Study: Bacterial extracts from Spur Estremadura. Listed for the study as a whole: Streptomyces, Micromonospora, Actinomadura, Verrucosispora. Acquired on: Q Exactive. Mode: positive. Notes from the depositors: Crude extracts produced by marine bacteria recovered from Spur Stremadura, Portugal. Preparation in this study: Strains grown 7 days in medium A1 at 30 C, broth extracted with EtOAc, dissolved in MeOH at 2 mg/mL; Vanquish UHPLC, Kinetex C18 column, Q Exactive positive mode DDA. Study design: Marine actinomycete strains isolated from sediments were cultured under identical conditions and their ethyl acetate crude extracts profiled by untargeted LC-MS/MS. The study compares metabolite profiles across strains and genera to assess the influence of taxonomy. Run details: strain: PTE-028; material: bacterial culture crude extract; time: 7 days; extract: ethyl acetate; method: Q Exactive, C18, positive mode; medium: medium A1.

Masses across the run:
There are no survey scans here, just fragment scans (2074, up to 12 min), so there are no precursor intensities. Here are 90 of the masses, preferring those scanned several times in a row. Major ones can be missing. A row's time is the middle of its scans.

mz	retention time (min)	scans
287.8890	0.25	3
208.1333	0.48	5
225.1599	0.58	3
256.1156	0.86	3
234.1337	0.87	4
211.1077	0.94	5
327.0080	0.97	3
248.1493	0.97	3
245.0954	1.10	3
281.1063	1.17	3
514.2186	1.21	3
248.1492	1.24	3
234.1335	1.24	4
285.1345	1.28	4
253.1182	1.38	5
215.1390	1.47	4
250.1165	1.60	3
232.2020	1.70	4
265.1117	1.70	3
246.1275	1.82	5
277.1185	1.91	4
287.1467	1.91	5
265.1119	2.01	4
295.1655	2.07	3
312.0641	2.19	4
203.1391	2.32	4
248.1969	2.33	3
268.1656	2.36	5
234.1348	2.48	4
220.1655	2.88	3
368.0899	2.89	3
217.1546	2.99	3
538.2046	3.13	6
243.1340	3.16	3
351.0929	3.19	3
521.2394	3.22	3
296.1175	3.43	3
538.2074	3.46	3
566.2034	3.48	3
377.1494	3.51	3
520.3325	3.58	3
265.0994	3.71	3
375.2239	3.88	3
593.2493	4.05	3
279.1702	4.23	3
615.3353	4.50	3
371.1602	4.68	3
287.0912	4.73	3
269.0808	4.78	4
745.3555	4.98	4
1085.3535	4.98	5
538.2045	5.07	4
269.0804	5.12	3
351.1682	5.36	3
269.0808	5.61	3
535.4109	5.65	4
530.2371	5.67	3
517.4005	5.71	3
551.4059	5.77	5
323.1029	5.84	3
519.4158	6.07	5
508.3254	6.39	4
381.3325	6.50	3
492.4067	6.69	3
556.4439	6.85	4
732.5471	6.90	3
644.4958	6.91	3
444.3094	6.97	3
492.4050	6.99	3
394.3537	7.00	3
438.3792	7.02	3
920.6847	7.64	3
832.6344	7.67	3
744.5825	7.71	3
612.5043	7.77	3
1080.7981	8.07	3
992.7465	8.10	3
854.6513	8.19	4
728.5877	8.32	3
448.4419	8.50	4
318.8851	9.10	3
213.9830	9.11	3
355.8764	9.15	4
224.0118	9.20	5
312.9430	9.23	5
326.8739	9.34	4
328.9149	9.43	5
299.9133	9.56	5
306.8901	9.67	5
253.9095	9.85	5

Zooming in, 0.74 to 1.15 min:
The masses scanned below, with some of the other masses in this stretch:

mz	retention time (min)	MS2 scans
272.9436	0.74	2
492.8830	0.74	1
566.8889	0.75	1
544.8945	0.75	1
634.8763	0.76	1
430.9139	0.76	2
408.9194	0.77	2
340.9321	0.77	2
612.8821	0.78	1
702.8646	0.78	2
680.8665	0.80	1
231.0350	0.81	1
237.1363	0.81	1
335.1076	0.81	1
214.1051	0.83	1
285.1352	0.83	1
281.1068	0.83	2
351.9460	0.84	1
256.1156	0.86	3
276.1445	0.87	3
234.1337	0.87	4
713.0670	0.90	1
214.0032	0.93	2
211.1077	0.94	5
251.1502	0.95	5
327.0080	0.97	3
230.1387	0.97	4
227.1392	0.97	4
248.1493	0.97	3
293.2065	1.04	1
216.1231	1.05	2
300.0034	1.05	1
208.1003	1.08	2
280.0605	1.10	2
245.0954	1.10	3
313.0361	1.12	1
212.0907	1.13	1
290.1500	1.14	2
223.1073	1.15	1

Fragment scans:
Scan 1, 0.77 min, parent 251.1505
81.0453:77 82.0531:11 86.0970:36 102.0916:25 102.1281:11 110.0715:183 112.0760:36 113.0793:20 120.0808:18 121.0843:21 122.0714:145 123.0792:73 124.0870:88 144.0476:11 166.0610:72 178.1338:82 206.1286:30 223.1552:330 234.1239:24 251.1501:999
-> Ion formula probably C12H19N4O2+. (p = 0.51).
Chance of each structure for C12H18N4O2 [M+H]+: 0.20 CC(=CCCO)N(C=O)Cc1cnc(C)nc1N | 0.12 Cyclo(histidyl-leucyl), CC(C)CC1NC(=O)C(Cc2cnc[nH]2)NC1=O | 0.68 other
Peaks: 81.0453 C4H5N2+ | 86.0970 C5H12N+ | 102.0916 C5H12NO+ | 110.0715 C5H8N3+ | 120.0808 C8H10N+ | 122.0714 C6H8N3+ | 123.0792 C6H9N3+• | 124.0870 C6H10N3+ | 166.0610 C7H8N3O2+ (loss of C5H11N) | 178.1338 C10H16N3+ (loss of C2H3NO2) | 206.1286 C11H16N3O+ (loss of CH3NO) | 223.1552 C11H19N4O+ (loss of CO) | 234.1239 C12H16N3O2+ (loss of NH3) | 251.1501 precursor

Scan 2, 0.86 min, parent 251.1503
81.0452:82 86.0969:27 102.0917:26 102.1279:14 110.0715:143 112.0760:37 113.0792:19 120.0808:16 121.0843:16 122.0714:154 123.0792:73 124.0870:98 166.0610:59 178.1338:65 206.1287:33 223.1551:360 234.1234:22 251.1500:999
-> Ion formula probably C12H19N4O2+. (p = 0.51).
Chance of each structure for C12H18N4O2 [M+H]+: 0.20 CC(=CCCO)N(C=O)Cc1cnc(C)nc1N | 0.12 Cyclo(histidyl-leucyl), CC(C)CC1NC(=O)C(Cc2cnc[nH]2)NC1=O | 0.68 other
Peaks: 81.0452 C4H5N2+ | 86.0969 C5H12N+ | 102.0917 C5H12NO+ | 110.0715 C5H8N3+ | 120.0808 C8H10N+ | 122.0714 C6H8N3+ | 123.0792 C6H9N3+• | 124.0870 C6H10N3+ | 166.0610 C7H8N3O2+ (loss of C5H11N) | 178.1338 C10H16N3+ (loss of C2H3NO2) | 206.1287 C11H16N3O+ (loss of CH3NO) | 223.1551 C11H19N4O+ (loss of CO) | 234.1234 C12H16N3O2+ (loss of NH3) | 251.1500 precursor

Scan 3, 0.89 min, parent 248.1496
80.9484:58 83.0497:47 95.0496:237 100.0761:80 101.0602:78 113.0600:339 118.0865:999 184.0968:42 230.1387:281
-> C11H22NO5+; most likely C11H21NO5 as [M+H]+. No structure assigned. (p = 0.90).
Peaks: 83.0497 C5H7O+ | 95.0496 C6H7O+ | 100.0761 C5H10NO+ | 101.0602 C5H9O2+ | 113.0600 C6H9O2+ | 118.0865 C5H12NO2+ | 184.0968 C9H14NO3+ | 230.1387 C11H20NO4+ (loss of H2O)

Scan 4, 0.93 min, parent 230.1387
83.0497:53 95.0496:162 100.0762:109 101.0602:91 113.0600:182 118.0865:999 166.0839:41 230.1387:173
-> The ion is C11H20NO4+. (p = 1.00).
Peaks: 83.0497 C5H7O+ | 95.0496 C6H7O+ | 100.0762 C5H10NO+ | 101.0602 C5H9O2+ | 113.0600 C6H9O2+ | 118.0865 C5H12NO2+ | 230.1387 precursor

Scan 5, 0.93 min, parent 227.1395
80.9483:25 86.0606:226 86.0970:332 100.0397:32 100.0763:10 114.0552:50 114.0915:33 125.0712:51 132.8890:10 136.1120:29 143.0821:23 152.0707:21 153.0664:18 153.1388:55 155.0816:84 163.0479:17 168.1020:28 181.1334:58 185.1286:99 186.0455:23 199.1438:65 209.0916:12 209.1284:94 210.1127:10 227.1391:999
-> C11H19N2O3+; most likely C11H18N2O3 as [M+H]+. No structure assigned. (p = 0.93). Class: Carboxylic acids and derivatives.
Chance of each structure for C11H18N2O3 [M+H]+: 0.27 CC(C)CC1NC(=O)C2C(O)CCN2C1=O | 0.12 cyclo(L-Leu-L-4-Hyp), CC(C)CC1NC(=O)C2CC(O)CN2C1=O | 0.09 cyclo(2-Hydroxy-Pro-Leu), CC(C)CC1NC(=O)C2(O)CCCN2C1=O | 0.06 CCC(C)C1NC(=O)C2C(O)CCN2C1=O | 0.06 CC(C)CC1N=C(O)C2CCC(O)N2C1=O | 0.40 other
Peaks: 86.0606 C4H8NO+ | 86.0970 C5H12N+ | 100.0397 C4H6NO2+ | 114.0552 C5H8NO2+ | 114.0915 C6H12NO+ | 125.0712 C6H9N2O+ | 136.1120 C9H14N+ (loss of C2H5NO3) | 143.0821 C6H11N2O2+ (loss of C5H8O) | 152.0707 C8H10NO2+ (loss of C3H9NO) | 153.0664 C7H9N2O2+ (loss of C4H10O) | 153.1388 C9H17N2+ (loss of C2H2O3) | 155.0816 C7H11N2O2+ (loss of C4H8O) | 168.1020 C9H14NO2+ (loss of C2H5NO) | 181.1334 C10H17N2O+ (loss of CH2O2) | 185.1286 C9H17N2O2+ (loss of C2H2O) | 199.1438 C10H19N2O2+ (loss of CO) | 209.1284 C11H17N2O2+ (loss of H2O) | 227.1391 precursor

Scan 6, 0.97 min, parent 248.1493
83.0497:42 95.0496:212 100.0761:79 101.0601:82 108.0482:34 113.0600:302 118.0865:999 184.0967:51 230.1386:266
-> C11H22NO5+; most likely C11H21NO5 as [M+H]+. No structure assigned. (p = 0.93).
Chance of each structure for C11H21NO5 [M+H]+: 0.08 CC(C)C(NC(=O)CC(C)(O)CCO)C(=O)O (in silico) | 0.03 CC(C)(CO)C(O)C(=O)NCCC(=O)CCO | 0.89 other
Peaks: 83.0497 C5H7O+ | 95.0496 C6H7O+ | 100.0761 C5H10NO+ | 101.0601 C5H9O2+ | 113.0600 C6H9O2+ | 118.0865 C5H12NO2+ | 184.0967 C9H14NO3+ | 230.1386 C11H20NO4+ (loss of H2O)

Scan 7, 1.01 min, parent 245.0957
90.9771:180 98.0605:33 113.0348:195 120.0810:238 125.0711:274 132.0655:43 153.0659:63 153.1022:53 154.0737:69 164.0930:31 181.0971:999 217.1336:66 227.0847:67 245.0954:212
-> C10H17N2O3S+; most likely C10H16N2O3S as [M+H]+. No structure assigned. (p = 0.99). Class: Carboxylic acids and derivatives.
Chance of each structure for C10H16N2O3S [M+H]+: 0.24 Cyclo(L-Pro-OMet), C[S+]([O-])CCC1NC(=O)C2CCCN2C1=O | 0.76 other
Peaks: 113.0348 C4H5N2O2+ | 120.0810 C8H10N+ | 125.0711 C6H9N2O+ | 132.0655 C5H10NO3+ | 153.0659 C7H9N2O2+ (loss of C3H8OS) | 153.1022 C8H13N2O+ (loss of C2H4O2S) | 181.0971 C9H13N2O2+ (loss of CH4OS) | 227.0847 C10H15N2O2S+ (loss of H2O) | 245.0954 precursor

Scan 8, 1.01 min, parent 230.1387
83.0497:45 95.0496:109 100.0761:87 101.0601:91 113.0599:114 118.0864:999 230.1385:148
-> The ion is C11H20NO4+. (p = 1.00).
Peaks: 83.0497 C5H7O+ | 95.0496 C6H7O+ | 100.0761 C5H10NO+ | 101.0601 C5H9O2+ | 113.0599 C6H9O2+ | 118.0864 C5H12NO2+ | 230.1385 precursor

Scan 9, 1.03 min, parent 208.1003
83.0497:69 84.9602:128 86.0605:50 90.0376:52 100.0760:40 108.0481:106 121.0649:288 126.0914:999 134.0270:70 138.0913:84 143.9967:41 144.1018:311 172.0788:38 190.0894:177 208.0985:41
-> C8H18NO3S+; most likely C8H17NO3S as [M+H]+. No structure assigned. (p = 0.94). Class: Fatty Acyls.
Peaks: 83.0497 C5H7O+ | 86.0605 C4H8NO+ | 90.0376 C3H8NS+ | 100.0760 C5H10NO+ | 108.0481 C3H10NOS+ | 121.0649 C8H9O+ | 126.0914 C7H12NO+ | 134.0270 C4H8NO2S+ (loss of C4H10O) | 138.0913 C8H12NO+ | 144.1018 C7H14NO2+ (loss of CH4OS) | 190.0894 C8H16NO2S+ (loss of H2O) | 208.0985 precursor

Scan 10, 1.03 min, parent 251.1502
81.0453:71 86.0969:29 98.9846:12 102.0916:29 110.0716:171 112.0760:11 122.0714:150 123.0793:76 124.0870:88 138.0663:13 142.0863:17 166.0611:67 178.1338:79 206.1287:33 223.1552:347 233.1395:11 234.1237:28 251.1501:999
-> Ion formula probably C12H19N4O2+. (p = 0.51).
Chance of each structure for C12H18N4O2 [M+H]+: 0.20 CC(=CCCO)N(C=O)Cc1cnc(C)nc1N | 0.12 Cyclo(histidyl-leucyl), CC(C)CC1NC(=O)C(Cc2cnc[nH]2)NC1=O | 0.68 other
Peaks: 81.0453 C4H5N2+ | 86.0969 C5H12N+ | 102.0916 C5H12NO+ | 110.0716 C5H8N3+ | 122.0714 C6H8N3+ | 123.0793 C6H9N3+• | 124.0870 C6H10N3+ | 142.0863 C7H12NO2+ | 166.0611 C7H8N3O2+ (loss of C5H11N) | 178.1338 C10H16N3+ (loss of C2H3NO2) | 206.1287 C11H16N3O+ (loss of CH3NO) | 223.1552 C11H19N4O+ (loss of CO) | 234.1237 C12H16N3O2+ (loss of NH3) | 251.1501 precursor

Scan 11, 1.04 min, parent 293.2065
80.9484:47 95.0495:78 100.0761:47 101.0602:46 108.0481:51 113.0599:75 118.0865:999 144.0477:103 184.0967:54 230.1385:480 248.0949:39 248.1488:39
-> Tentative formulas, best first: C13H29N2O5+ 0.57. If C13H29N2O5+: fragment formulas: 230.1385 C11H20NO4+, 118.0865 C5H12NO2+, 113.0599 C6H9O2+, 101.0602 C5H9O2+, 100.0761 C5H10NO+, 95.0495 C6H7O+.

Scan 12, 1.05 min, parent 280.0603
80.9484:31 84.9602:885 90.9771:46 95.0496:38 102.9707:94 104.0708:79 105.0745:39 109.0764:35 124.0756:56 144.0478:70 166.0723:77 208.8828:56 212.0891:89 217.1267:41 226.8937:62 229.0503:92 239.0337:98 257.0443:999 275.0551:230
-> Reads as calcium adduct ion (CaC10H14N3O4+). (p = 0.51)

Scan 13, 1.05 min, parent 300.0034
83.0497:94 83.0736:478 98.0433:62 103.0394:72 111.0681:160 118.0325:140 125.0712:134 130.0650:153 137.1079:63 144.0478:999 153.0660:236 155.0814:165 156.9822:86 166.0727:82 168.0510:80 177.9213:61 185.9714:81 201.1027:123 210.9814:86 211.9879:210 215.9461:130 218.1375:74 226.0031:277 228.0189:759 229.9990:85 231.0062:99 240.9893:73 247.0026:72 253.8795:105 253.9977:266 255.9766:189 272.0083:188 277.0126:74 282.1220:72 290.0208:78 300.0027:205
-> Reads as iron adduct ion (FeC9H12N2O6+). A better scan would help confirm this. (p = 0.78)

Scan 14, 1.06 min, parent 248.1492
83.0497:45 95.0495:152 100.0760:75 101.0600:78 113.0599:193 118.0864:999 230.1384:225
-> C11H22NO5+; most likely C11H21NO5 as [M+H]+. No structure assigned. (p = 0.97).
Peaks: 83.0497 C5H7O+ | 95.0495 C6H7O+ | 100.0760 C5H10NO+ | 101.0600 C5H9O2+ | 113.0599 C6H9O2+ | 118.0864 C5H12NO2+ | 230.1384 C11H20NO4+ (loss of H2O)

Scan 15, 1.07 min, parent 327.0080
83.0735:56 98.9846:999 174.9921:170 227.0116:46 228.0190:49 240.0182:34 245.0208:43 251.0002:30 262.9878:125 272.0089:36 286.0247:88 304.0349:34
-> Ion formula probably C9H19Cl3O4P+.

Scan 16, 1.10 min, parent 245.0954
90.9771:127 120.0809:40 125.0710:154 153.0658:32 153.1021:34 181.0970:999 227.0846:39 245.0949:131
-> The ion is C10H17N2O3S+. (p = 0.99). Class: Carboxylic acids and derivatives.
Peaks: 120.0809 C8H10N+ | 125.0710 C6H9N2O+ | 181.0970 C9H13N2O2+ (loss of CH4OS) | 245.0949 precursor

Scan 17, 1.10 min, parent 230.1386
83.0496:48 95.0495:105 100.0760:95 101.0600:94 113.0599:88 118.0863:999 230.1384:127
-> The ion is C11H20NO4+. (p = 1.00).
Peaks: 83.0496 C5H7O+ | 95.0495 C6H7O+ | 100.0760 C5H10NO+ | 101.0600 C5H9O2+ | 113.0599 C6H9O2+ | 118.0863 C5H12NO2+ | 230.1384 precursor

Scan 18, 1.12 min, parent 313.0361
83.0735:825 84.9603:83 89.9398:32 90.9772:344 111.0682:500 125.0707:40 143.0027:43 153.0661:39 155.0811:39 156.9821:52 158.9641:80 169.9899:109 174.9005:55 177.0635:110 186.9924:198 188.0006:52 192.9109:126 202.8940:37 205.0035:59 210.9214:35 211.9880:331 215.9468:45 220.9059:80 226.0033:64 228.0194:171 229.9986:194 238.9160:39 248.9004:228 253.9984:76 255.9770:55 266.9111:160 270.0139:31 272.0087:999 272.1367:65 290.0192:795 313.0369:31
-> Reads as iron adduct ion (FeC7H18N4O4Cl+). (p = 0.75)

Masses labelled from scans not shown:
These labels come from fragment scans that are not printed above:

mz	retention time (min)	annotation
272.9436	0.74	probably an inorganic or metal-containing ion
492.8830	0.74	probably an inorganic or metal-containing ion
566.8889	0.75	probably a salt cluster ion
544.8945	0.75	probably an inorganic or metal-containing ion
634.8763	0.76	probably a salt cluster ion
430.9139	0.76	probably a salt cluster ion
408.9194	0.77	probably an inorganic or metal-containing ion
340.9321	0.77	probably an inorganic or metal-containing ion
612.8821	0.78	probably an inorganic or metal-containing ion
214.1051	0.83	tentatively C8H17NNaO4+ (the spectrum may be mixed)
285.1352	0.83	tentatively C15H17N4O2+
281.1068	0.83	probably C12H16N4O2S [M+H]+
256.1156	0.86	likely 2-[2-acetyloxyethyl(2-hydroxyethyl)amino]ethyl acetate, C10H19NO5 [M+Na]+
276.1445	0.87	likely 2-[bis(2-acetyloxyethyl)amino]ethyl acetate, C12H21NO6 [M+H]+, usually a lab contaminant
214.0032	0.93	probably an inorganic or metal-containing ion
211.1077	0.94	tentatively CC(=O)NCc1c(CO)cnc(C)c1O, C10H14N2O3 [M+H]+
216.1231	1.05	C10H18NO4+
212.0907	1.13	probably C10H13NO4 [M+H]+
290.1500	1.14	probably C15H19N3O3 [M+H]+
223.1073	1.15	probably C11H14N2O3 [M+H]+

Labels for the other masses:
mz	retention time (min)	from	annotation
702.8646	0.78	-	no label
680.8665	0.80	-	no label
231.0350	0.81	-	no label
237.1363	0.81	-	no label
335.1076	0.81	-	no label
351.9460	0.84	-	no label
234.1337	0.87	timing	probably [M+H]+ of the molecule that gives 256.1156 (C10H19NO5)
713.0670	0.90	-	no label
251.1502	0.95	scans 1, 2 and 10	tentatively C12H19N4O2+
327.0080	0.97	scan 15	tentatively C9H19Cl3O4P+
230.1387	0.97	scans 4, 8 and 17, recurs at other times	C11H20NO4+ (perhaps background, or a peak's tail)
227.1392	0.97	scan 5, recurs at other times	probably C11H18N2O3 [M+H]+ (perhaps background, or a peak's tail)
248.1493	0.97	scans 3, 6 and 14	probably C11H21NO5 [M+H]+
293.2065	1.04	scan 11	no label
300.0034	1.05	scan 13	probably an iron adduct ion
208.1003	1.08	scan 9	probably C8H17NO3S [M+H]+
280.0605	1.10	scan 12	probably a calcium adduct ion
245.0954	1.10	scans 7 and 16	probably C10H16N2O3S [M+H]+
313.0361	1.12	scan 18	probably an iron adduct ion

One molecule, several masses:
- At 0.86 min, 2 masses probably come from one molecule, likely 2-[2-acetyloxyethyl(2-hydroxyethyl)amino]ethyl acetate (C10H19NO5): 256.1156 [M+Na]+ and 234.1337 [M+H]+.